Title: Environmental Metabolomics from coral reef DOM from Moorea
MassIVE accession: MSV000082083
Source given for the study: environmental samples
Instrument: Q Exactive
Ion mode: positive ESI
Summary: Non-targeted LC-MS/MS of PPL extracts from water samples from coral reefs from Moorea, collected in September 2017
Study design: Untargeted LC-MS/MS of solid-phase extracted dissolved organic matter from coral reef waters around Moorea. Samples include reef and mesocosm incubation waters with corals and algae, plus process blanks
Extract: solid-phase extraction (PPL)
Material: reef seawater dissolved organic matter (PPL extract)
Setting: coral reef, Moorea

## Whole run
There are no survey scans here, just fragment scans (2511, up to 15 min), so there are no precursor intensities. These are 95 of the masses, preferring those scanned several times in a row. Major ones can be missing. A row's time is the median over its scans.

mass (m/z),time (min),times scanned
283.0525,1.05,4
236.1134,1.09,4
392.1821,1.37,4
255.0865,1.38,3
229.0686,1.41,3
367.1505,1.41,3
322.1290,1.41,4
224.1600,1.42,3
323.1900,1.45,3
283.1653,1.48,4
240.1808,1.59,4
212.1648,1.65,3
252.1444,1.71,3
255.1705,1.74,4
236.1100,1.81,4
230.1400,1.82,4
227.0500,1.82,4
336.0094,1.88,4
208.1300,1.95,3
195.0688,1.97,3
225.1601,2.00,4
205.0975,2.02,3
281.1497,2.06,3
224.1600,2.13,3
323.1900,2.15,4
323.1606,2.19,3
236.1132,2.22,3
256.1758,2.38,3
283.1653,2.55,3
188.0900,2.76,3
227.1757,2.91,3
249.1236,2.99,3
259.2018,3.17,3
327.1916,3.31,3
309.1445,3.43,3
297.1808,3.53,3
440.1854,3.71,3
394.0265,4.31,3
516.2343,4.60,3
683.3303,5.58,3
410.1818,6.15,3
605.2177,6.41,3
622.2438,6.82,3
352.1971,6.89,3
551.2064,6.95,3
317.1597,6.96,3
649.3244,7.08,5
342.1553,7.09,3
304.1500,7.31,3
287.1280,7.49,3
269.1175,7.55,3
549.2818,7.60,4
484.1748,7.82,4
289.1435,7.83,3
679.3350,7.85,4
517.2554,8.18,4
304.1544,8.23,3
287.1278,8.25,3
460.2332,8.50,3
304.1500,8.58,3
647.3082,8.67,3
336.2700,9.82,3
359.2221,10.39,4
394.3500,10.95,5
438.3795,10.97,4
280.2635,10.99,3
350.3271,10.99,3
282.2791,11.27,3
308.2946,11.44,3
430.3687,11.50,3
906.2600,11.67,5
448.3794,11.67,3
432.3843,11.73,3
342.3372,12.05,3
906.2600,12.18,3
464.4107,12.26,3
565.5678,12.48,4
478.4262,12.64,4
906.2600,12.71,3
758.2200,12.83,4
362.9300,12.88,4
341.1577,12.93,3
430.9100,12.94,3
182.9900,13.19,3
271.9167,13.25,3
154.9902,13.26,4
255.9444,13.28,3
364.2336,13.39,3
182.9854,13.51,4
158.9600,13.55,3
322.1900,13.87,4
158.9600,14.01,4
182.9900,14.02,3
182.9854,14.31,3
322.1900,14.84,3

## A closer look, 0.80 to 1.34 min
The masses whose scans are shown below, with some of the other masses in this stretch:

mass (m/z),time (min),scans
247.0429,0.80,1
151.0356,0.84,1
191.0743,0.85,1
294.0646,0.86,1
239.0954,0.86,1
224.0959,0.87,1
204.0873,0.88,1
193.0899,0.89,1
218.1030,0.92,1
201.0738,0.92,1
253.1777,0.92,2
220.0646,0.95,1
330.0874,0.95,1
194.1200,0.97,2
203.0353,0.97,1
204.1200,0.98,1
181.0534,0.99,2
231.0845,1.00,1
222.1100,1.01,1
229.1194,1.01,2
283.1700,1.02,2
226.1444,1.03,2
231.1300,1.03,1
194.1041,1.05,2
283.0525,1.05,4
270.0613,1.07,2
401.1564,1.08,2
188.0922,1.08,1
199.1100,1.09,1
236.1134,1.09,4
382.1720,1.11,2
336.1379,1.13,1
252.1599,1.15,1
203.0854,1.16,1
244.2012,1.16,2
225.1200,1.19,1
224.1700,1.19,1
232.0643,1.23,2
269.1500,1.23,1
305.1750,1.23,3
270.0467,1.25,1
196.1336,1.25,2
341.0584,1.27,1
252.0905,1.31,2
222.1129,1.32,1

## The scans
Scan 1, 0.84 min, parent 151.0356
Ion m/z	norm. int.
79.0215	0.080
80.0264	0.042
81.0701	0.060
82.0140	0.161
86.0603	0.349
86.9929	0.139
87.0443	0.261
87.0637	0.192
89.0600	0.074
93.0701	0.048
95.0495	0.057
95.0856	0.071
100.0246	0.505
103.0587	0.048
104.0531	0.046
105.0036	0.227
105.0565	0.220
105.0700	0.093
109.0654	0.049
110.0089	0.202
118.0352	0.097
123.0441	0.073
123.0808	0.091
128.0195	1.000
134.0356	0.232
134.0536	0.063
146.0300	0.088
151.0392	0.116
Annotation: Probably not a sample metabolite as such: magnesium adduct ion, MgC5H7N2O2+. A better scan would help confirm this.

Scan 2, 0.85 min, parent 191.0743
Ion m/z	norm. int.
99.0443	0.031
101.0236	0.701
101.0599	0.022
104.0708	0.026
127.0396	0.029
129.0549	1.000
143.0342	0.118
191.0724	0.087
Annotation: Small ions: 129.0549 C6H9O3+, 101.0236 C4H5O3+. Formula candidates: C8H15O3S+, score 0.50. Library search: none.

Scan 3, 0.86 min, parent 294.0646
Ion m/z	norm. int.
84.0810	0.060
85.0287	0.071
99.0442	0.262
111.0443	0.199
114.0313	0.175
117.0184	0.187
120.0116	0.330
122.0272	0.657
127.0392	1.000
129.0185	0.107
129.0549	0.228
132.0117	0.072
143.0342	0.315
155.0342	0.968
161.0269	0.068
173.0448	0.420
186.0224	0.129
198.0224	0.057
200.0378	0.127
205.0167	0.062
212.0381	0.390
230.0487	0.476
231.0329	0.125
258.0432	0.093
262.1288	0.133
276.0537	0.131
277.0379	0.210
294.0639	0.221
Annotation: Likely formula C10H15NO7S ([M+H]+, ion C10H16NO7S+). Likely class: Carboxylic acids and derivatives.
Peak assignments: m/z 294.0639 C10H16NO7S+ precursor; m/z 277.0379 C10H13O7S+ (NH3 lost); m/z 276.0537 C10H14NO6S+ (H2O lost); m/z 258.0432 C10H12NO5S+ (2 H2O lost); m/z 231.0329 C9H11O5S+ (CH5NO2 lost); m/z 230.0487 C9H12NO4S+ (CH2O2 + H2O lost); m/z 212.0381 C9H10NO3S+; m/z 205.0167 C7H9O5S+ (C3H7NO2 lost); m/z 200.0378 C8H10NO3S+ (C2H6O4 lost); m/z 198.0224 C8H8NO3S+; m/z 186.0224 C7H8NO3S+ (C3H8O4 lost); m/z 173.0448 C7H9O5+ (C3H7NO2S lost); m/z 161.0269 C6H9O3S+ (C4H7NO4 lost); m/z 155.0342 C7H7O4+ (C3H9NO3S lost); m/z 143.0342 C6H7O4+ (C4H9NO3S lost); m/z 132.0117 C4H6NO2S+ (C6H10O5 lost); m/z 129.0549 C6H9O3+ (C4H7NO4S lost); m/z 129.0185 C5H5O4+ (C5H11NO3S lost); m/z 127.0392 C6H7O3+ (C4H9NO4S lost); m/z 122.0272 C3H8NO2S+ (C7H8O5 lost); m/z 120.0116 C3H6NO2S+ (C7H10O5 lost); m/z 117.0184 C4H5O4+ (C6H11NO3S lost); m/z 111.0443 C6H7O2+ (C4H9NO5S lost); m/z 99.0442 C5H7O2+ (C5H9NO5S lost); m/z 85.0287 C4H5O2+; m/z 84.0810 C5H10N+

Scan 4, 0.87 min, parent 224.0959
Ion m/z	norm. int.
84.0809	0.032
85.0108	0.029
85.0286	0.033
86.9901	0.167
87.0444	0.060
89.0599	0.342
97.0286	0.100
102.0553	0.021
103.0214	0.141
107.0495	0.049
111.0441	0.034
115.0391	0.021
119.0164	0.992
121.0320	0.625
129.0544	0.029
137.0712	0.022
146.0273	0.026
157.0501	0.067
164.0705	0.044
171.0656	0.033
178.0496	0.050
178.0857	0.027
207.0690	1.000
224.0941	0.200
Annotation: Precursor loses NH3 to 207.0690. Formula candidates: C8H18NO4S+, score 0.65. Assuming C8H18NO4S+: fragments: 207.0690 C8H15O4S+, 121.0320 C4H9O2S+, 119.0164 C4H7O2S+, 107.0495 C7H7O+, 103.0214 C4H7OS+, 97.0286 C5H5O2+, 89.0599 C4H9O2+, 87.0444 C4H7O2+, 86.9901 C3H3OS+. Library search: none.

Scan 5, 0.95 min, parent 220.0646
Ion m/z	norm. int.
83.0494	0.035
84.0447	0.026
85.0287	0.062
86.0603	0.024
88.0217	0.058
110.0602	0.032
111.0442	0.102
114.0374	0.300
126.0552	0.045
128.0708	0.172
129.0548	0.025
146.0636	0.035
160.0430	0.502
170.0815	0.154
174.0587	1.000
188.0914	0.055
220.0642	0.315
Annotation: Likely formula C8H13NO4S ([M+H]+, ion C8H14NO4S+). Likely class: Carboxylic acids and derivatives.
Chance of each structure for C8H13NO4S [M+H]+: COC(=O)C(C)N1CSCC1C(=O)O (in silico), p=0.16; other, p=0.84
Peak assignments: m/z 220.0642 C8H14NO4S+ precursor; m/z 188.0914 C8H14NO4+ (S lost); m/z 174.0587 C7H12NO2S+ (CH2O2 lost); m/z 170.0815 C8H12NO3+ (H2OS lost); m/z 160.0430 C6H10NO2S+ (C2H4O2 lost); m/z 128.0708 C6H10NO2+ (C2H4O2S lost); m/z 126.0552 C6H8NO2+ (C2H6O2S lost); m/z 114.0374 C5H8NS+ (C3H6O4 lost); m/z 111.0442 C6H7O2+ (C2H7NO2S lost); m/z 88.0217 C3H6NS+ (C5H8O4 lost); m/z 85.0287 C4H5O2+ (C4H9NO2S lost)

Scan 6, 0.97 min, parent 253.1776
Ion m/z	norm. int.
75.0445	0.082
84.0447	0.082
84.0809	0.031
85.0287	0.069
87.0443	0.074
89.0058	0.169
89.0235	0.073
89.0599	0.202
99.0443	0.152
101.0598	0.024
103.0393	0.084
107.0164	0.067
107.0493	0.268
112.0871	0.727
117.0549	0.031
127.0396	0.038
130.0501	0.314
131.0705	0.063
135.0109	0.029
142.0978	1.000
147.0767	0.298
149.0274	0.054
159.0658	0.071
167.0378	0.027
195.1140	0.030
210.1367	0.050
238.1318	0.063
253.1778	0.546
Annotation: Small ions: 142.0978 C6H12N3O+, 131.0705 C6H11O3+, 112.0871 C5H10N3+, 103.0393 C4H7O3+, 89.0599 C4H9O2+, 89.0235 C3H5O3+, 87.0443 C4H7O2+, 75.0445 C3H7O2+. Possible markers: 89.0599 (polyethylene glycol unit). No confident formula. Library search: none.

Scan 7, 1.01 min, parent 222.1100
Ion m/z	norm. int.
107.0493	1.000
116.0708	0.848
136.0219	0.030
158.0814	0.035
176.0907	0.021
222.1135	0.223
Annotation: Likely formula C12H15NO3 ([M+H]+, ion C12H16NO3+).
Peak assignments: m/z 222.1135 C12H16NO3+ precursor; m/z 116.0708 C5H10NO2+ (C7H6O lost); m/z 107.0493 C7H7O+ (C5H9NO2 lost)

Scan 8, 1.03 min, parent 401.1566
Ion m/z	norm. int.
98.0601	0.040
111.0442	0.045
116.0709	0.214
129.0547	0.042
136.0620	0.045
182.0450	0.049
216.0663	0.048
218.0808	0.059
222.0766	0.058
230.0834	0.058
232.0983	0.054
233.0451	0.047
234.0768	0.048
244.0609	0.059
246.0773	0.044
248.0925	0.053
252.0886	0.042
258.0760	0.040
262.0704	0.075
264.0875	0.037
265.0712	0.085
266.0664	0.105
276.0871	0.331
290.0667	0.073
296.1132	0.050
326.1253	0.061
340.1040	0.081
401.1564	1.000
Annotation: Precursor loses C2H5NO2 to 326.1253. Small ions: 136.0620 C5H6N5+, 129.0547 C6H9O3+, 116.0709 C5H10NO2+, 111.0442 C6H7O2+, 98.0601 C5H8NO+. No confident formula. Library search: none.

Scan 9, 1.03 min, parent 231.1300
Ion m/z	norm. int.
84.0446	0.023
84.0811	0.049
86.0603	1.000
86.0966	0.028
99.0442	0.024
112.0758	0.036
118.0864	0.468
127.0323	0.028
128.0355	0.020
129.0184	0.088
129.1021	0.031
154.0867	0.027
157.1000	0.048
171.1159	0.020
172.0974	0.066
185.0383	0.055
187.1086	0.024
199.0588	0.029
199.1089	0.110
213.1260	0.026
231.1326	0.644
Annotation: Small ions: 118.0864 C5H12NO2+. No confident formula. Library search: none.

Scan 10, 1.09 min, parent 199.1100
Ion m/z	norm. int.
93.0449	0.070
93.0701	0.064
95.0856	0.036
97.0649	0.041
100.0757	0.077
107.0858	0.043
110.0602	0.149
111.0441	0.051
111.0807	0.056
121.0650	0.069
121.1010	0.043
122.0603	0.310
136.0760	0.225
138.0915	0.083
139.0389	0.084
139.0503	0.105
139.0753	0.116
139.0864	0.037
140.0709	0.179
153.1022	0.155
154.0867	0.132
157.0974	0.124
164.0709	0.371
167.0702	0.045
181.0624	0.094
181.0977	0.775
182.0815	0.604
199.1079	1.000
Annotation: The ion is C9H15N2O3+.
Peak assignments: m/z 199.1079 C9H15N2O3+ precursor; m/z 182.0815 C9H12NO3+ (NH3 lost); m/z 181.0977 C9H13N2O2+ (H2O lost); m/z 164.0709 C9H10NO2+ (H2O + NH3 lost); m/z 157.0974 C7H13N2O2+ (C2H2O lost); m/z 154.0867 C8H12NO2+ (CH3NO lost); m/z 153.1022 C8H13N2O+ (CH2O2 lost); m/z 140.0709 C7H10NO2+ (C2H5NO lost); m/z 139.0864 C7H11N2O+ (C2H4O2 lost); m/z 139.0753 C8H11O2+ (CH4N2O lost); m/z 139.0503 C6H7N2O2+ (C3H8O lost); m/z 139.0389 C7H7O3+ (C2H8N2 lost); m/z 138.0915 C8H12NO+ (CH3NO2 lost); m/z 136.0760 C8H10NO+ (CH5NO2 lost); m/z 122.0603 C7H8NO+ (C2H7NO2 lost); m/z 121.0650 C8H9O+ (CH6N2O2 lost); m/z 111.0807 C7H11O+ (C2H4N2O2 lost); m/z 111.0441 C6H7O2+ (C3H8N2O lost); m/z 110.0602 C6H8NO+ (C3H7NO2 lost); m/z 107.0858 C8H11+ (CH4N2O3 lost); m/z 100.0757 C5H10NO+ (C4H5NO2 lost); m/z 97.0649 C6H9O+ (C3H6N2O2 lost); m/z 95.0856 C7H11+ (C2H4N2O3 lost); m/z 93.0701 C7H9+ (C2H6N2O3 lost); m/z 93.0449 C5H5N2+ (C4H10O3 lost)

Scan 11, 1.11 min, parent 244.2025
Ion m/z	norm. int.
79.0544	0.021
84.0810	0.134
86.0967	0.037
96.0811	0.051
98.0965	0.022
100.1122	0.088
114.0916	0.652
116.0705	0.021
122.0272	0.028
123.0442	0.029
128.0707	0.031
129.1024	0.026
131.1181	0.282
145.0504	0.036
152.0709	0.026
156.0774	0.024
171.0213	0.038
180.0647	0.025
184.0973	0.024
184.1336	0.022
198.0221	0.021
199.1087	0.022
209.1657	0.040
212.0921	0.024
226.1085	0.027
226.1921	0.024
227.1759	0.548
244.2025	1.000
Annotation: The ion is C12H26N3O2+.
Peak assignments: m/z 244.2025 C12H26N3O2+ precursor; m/z 227.1759 C12H23N2O2+ (NH3 lost); m/z 209.1657 C12H21N2O+ (H2O + NH3 lost); m/z 131.1181 C6H15N2O+ (C6H11NO lost); m/z 128.0707 C6H10NO2+ (C6H16N2 lost); m/z 123.0442 C7H7O2+; m/z 114.0916 C6H12NO+ (C6H14N2O lost); m/z 100.1122 C6H14N+ (C6H12N2O2 lost); m/z 96.0811 C6H10N+ (C6H16N2O2 lost); m/z 86.0967 C5H12N+ (C7H14N2O2 lost); m/z 84.0810 C5H10N+ (C7H16N2O2 lost)

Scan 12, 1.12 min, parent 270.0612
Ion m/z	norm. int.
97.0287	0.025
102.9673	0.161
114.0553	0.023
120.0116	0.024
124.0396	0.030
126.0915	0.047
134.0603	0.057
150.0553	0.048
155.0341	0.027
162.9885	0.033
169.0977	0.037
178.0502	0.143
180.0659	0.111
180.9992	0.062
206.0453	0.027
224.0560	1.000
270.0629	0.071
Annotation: Likely formula C11H11NO7 ([M+H]+, ion C11H12NO7+).
Peak assignments: m/z 270.0629 C11H12NO7+ precursor; m/z 224.0560 C10H10NO5+ (CH2O2 lost); m/z 180.0659 C9H10NO3+ (C2H2O4 lost); m/z 178.0502 C9H8NO3+ (C2H4O4 lost); m/z 150.0553 C8H8NO2+ (C3H4O5 lost); m/z 134.0603 C8H8NO+ (C3H4O6 lost)

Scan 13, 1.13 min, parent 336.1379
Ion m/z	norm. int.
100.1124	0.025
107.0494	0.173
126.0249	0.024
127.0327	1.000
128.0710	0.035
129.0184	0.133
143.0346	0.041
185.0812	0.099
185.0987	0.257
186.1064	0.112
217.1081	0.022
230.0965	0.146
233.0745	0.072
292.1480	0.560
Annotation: Tentative composition C16H22N3O3S+.
Chance of each structure for C16H21N3O3S [M+H]+: C[N+](C)(C)C(Cc1cnc(SCc2ccc(O)cc2)[nH]1)C(=O)[O-] (in silico), p=0.15; other, p=0.85
Peak assignments: m/z 292.1480 C15H22N3OS+ (CO2 lost); m/z 233.0745 C12H13N2OS+ (C4H9NO2 lost); m/z 230.0965 C9H16N3O2S+ (C7H6O lost); m/z 186.1064 C8H16N3S+ (C8H6O3 lost); m/z 127.0327 C5H7N2S+; m/z 107.0494 C7H7O+

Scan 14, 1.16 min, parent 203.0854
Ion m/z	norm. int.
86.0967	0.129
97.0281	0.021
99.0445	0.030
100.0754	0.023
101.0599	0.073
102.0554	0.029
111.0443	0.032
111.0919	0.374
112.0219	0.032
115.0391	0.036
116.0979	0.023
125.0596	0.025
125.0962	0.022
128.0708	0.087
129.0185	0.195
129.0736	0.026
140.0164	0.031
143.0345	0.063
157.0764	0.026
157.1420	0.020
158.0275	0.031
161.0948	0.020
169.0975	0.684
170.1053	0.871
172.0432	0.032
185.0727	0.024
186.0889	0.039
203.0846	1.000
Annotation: Tentative composition C8H15N2O2S+.
Peak assignments: m/z 203.0846 C8H15N2O2S+ precursor; m/z 169.0975 C8H13N2O2+ (H2S lost); m/z 128.0708 C6H10NO2+ (C2H5NS lost); m/z 111.0919 C6H11N2+ (C2H4O2S lost); m/z 101.0599 C5H9O2+ (C3H6N2S lost); m/z 86.0967 C5H12N+ (C3H3NO2S lost)

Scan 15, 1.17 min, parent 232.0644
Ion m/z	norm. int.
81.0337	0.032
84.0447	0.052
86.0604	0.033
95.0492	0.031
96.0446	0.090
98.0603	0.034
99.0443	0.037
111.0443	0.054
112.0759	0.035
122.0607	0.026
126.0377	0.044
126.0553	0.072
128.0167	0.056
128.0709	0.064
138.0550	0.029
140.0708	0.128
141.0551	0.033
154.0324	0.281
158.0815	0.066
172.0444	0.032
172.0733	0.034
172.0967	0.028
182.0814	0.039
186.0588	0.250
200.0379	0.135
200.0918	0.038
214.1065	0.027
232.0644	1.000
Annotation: Tentative composition C9H14NO4S+.
Peak assignments: m/z 232.0644 C9H14NO4S+ precursor; m/z 200.0918 C9H14NO4+ (S lost); m/z 200.0379 C8H10NO3S+ (CH4O lost); m/z 186.0588 C8H12NO2S+ (CH2O2 lost); m/z 182.0814 C9H12NO3+ (H2OS lost); m/z 172.0967 C8H14NO3+ (COS lost); m/z 158.0815 C7H12NO3+ (C2H2OS lost); m/z 154.0324 C7H8NOS+ (C2H6O3 lost); m/z 141.0551 C7H9O3+ (C2H5NOS lost); m/z 140.0708 C7H10NO2+ (C2H4O2S lost); m/z 138.0550 C7H8NO2+ (C2H6O2S lost); m/z 128.0709 C6H10NO2+ (C3H4O2S lost); m/z 128.0167 C5H6NOS+ (C4H8O3 lost); m/z 126.0553 C6H8NO2+ (C3H6O2S lost); m/z 126.0377 C6H8NS+ (C3H6O4 lost); m/z 122.0607 C7H8NO+ (C2H6O3S lost); m/z 112.0759 C6H10NO+ (C3H4O3S lost); m/z 111.0443 C6H7O2+ (C3H7NO2S lost); m/z 99.0443 C5H7O2+ (C4H7NO2S lost); m/z 98.0603 C5H8NO+ (C4H6O3S lost); m/z 96.0446 C5H6NO+ (C4H8O3S lost); m/z 95.0492 C6H7O+ (C3H7NO3S lost); m/z 86.0604 C4H8NO+ (C5H6O3S lost); m/z 84.0447 C4H6NO+ (C5H8O3S lost); m/z 81.0337 C5H5O+ (C4H9NO3S lost)

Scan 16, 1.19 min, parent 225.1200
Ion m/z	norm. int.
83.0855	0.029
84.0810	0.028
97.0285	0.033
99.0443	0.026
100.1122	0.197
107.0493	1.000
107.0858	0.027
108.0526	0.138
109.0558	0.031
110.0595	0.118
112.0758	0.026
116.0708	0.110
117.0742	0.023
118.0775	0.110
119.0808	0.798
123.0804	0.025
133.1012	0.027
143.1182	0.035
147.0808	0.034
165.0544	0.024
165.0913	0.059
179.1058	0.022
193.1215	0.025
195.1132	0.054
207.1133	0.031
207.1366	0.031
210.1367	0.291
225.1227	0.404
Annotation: Small ions: 116.0708 C5H10NO2+, 100.1122 C6H14N+. No confident formula. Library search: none.

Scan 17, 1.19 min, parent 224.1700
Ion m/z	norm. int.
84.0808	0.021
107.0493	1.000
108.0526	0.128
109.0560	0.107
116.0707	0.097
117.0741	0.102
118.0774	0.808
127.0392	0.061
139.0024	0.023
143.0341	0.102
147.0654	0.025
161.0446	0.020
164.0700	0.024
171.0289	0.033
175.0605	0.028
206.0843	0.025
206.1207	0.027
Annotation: No confident formula. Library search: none.

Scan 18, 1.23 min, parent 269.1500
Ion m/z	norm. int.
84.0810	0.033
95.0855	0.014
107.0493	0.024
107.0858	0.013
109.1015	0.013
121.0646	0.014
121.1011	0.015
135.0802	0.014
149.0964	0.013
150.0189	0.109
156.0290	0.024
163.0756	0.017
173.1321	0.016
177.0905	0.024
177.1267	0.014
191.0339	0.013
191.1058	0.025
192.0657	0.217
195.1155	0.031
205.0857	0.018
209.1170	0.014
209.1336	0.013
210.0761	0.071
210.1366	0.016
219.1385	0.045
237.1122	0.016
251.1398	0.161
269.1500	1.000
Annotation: Level 4: C13H20N2O4 | [M+H]+.
Peak assignments: m/z 269.1500 C13H21N2O4+ precursor; m/z 251.1398 C13H19N2O3+ (H2O lost); m/z 210.0761 C10H12NO4+ (C3H9N lost); m/z 209.1170 C12H17O3+ (CH4N2O lost); m/z 205.0857 C12H13O3+; m/z 192.0657 C10H10NO3+; m/z 177.1267 C12H17O+ (CH4N2O3 lost); m/z 177.0905 C11H13O2+ (C2H8N2O2 lost); m/z 163.0756 C10H11O2+ (C3H10N2O2 lost); m/z 156.0290 C6H6NO4+ (C7H15N lost); m/z 149.0964 C10H13O+ (C3H8N2O3 lost); m/z 135.0802 C9H11O+ (C4H10N2O3 lost); m/z 121.1011 C9H13+ (C4H8N2O4 lost); m/z 121.0646 C8H9O+ (C5H12N2O3 lost); m/z 109.1015 C8H13+ (C5H8N2O4 lost); m/z 107.0858 C8H11+ (C5H10N2O4 lost); m/z 107.0493 C7H7O+ (C6H14N2O3 lost); m/z 95.0855 C7H11+ (C6H10N2O4 lost); m/z 84.0810 C5H10N+ (C8H11NO4 lost)

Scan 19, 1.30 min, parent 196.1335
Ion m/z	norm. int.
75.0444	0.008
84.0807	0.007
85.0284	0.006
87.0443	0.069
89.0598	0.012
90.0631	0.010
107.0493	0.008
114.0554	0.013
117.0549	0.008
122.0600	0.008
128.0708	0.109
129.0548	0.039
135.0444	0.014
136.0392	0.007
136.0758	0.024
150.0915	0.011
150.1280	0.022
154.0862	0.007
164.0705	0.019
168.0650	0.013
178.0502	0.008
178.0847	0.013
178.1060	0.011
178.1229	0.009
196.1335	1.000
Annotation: The ion is C11H18NO2+.
Peak assignments: m/z 196.1335 C11H18NO2+ precursor; m/z 178.1229 C11H16NO+ (H2O lost); m/z 154.0862 C8H12NO2+ (C3H6 lost); m/z 150.1280 C10H16N+ (CH2O2 lost); m/z 150.0915 C9H12NO+ (C2H6O lost); m/z 136.0758 C8H10NO+ (C3H8O lost); m/z 128.0708 C6H10NO2+ (C5H8 lost); m/z 122.0600 C7H8NO+ (C4H10O lost); m/z 114.0554 C5H8NO2+ (C6H10 lost); m/z 107.0493 C7H7O+ (C4H11NO lost); m/z 87.0443 C4H7O2+ (C7H11N lost); m/z 85.0284 C4H5O2+ (C7H13N lost); m/z 84.0807 C5H10N+ (C6H8O2 lost); m/z 75.0444 C3H7O2+ (C8H11N lost)

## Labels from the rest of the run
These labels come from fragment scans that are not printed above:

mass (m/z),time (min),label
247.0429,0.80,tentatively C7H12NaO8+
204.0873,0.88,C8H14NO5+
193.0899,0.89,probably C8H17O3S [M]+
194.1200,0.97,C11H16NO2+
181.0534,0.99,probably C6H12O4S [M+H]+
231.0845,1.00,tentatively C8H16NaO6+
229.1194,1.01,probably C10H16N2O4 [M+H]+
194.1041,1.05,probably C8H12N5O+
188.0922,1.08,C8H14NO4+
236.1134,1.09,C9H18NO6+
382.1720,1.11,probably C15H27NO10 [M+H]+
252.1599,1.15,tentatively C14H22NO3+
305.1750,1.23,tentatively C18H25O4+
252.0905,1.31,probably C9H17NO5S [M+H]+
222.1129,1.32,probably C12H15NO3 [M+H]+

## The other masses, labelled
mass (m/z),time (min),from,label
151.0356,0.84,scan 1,probably a magnesium adduct ion
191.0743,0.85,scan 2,unknown
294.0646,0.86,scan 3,probably C10H15NO7S [M+H]+
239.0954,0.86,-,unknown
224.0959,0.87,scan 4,unknown
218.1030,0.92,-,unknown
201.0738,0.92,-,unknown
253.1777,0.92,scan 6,unknown
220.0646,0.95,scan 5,probably C8H13NO4S [M+H]+
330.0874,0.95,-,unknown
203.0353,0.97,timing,probably [M+Na]+ of the molecule that gives 181.0534 (C6H12O4S)
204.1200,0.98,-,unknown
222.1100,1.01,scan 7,probably C12H15NO3 [M+H]+
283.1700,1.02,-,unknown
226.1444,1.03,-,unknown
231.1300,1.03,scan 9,unknown
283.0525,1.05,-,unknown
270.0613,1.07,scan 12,probably C11H11NO7 [M+H]+
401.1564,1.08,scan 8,unknown
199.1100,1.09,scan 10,C9H15N2O3+
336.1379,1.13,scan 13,tentatively C16H22N3O3S+
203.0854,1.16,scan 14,tentatively C8H15N2O2S+
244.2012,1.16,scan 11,C12H26N3O2+
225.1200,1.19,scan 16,unknown
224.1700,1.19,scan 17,unknown
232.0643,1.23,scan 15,tentatively C9H14NO4S+
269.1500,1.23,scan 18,probably C13H20N2O4 [M+H]+
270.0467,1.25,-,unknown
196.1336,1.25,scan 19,C11H18NO2+
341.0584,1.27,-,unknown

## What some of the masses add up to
- At 0.99 min, 2 masses probably come from one molecule, C6H12O4S: 181.0534 [M+H]+ and 203.0353 [M+Na]+.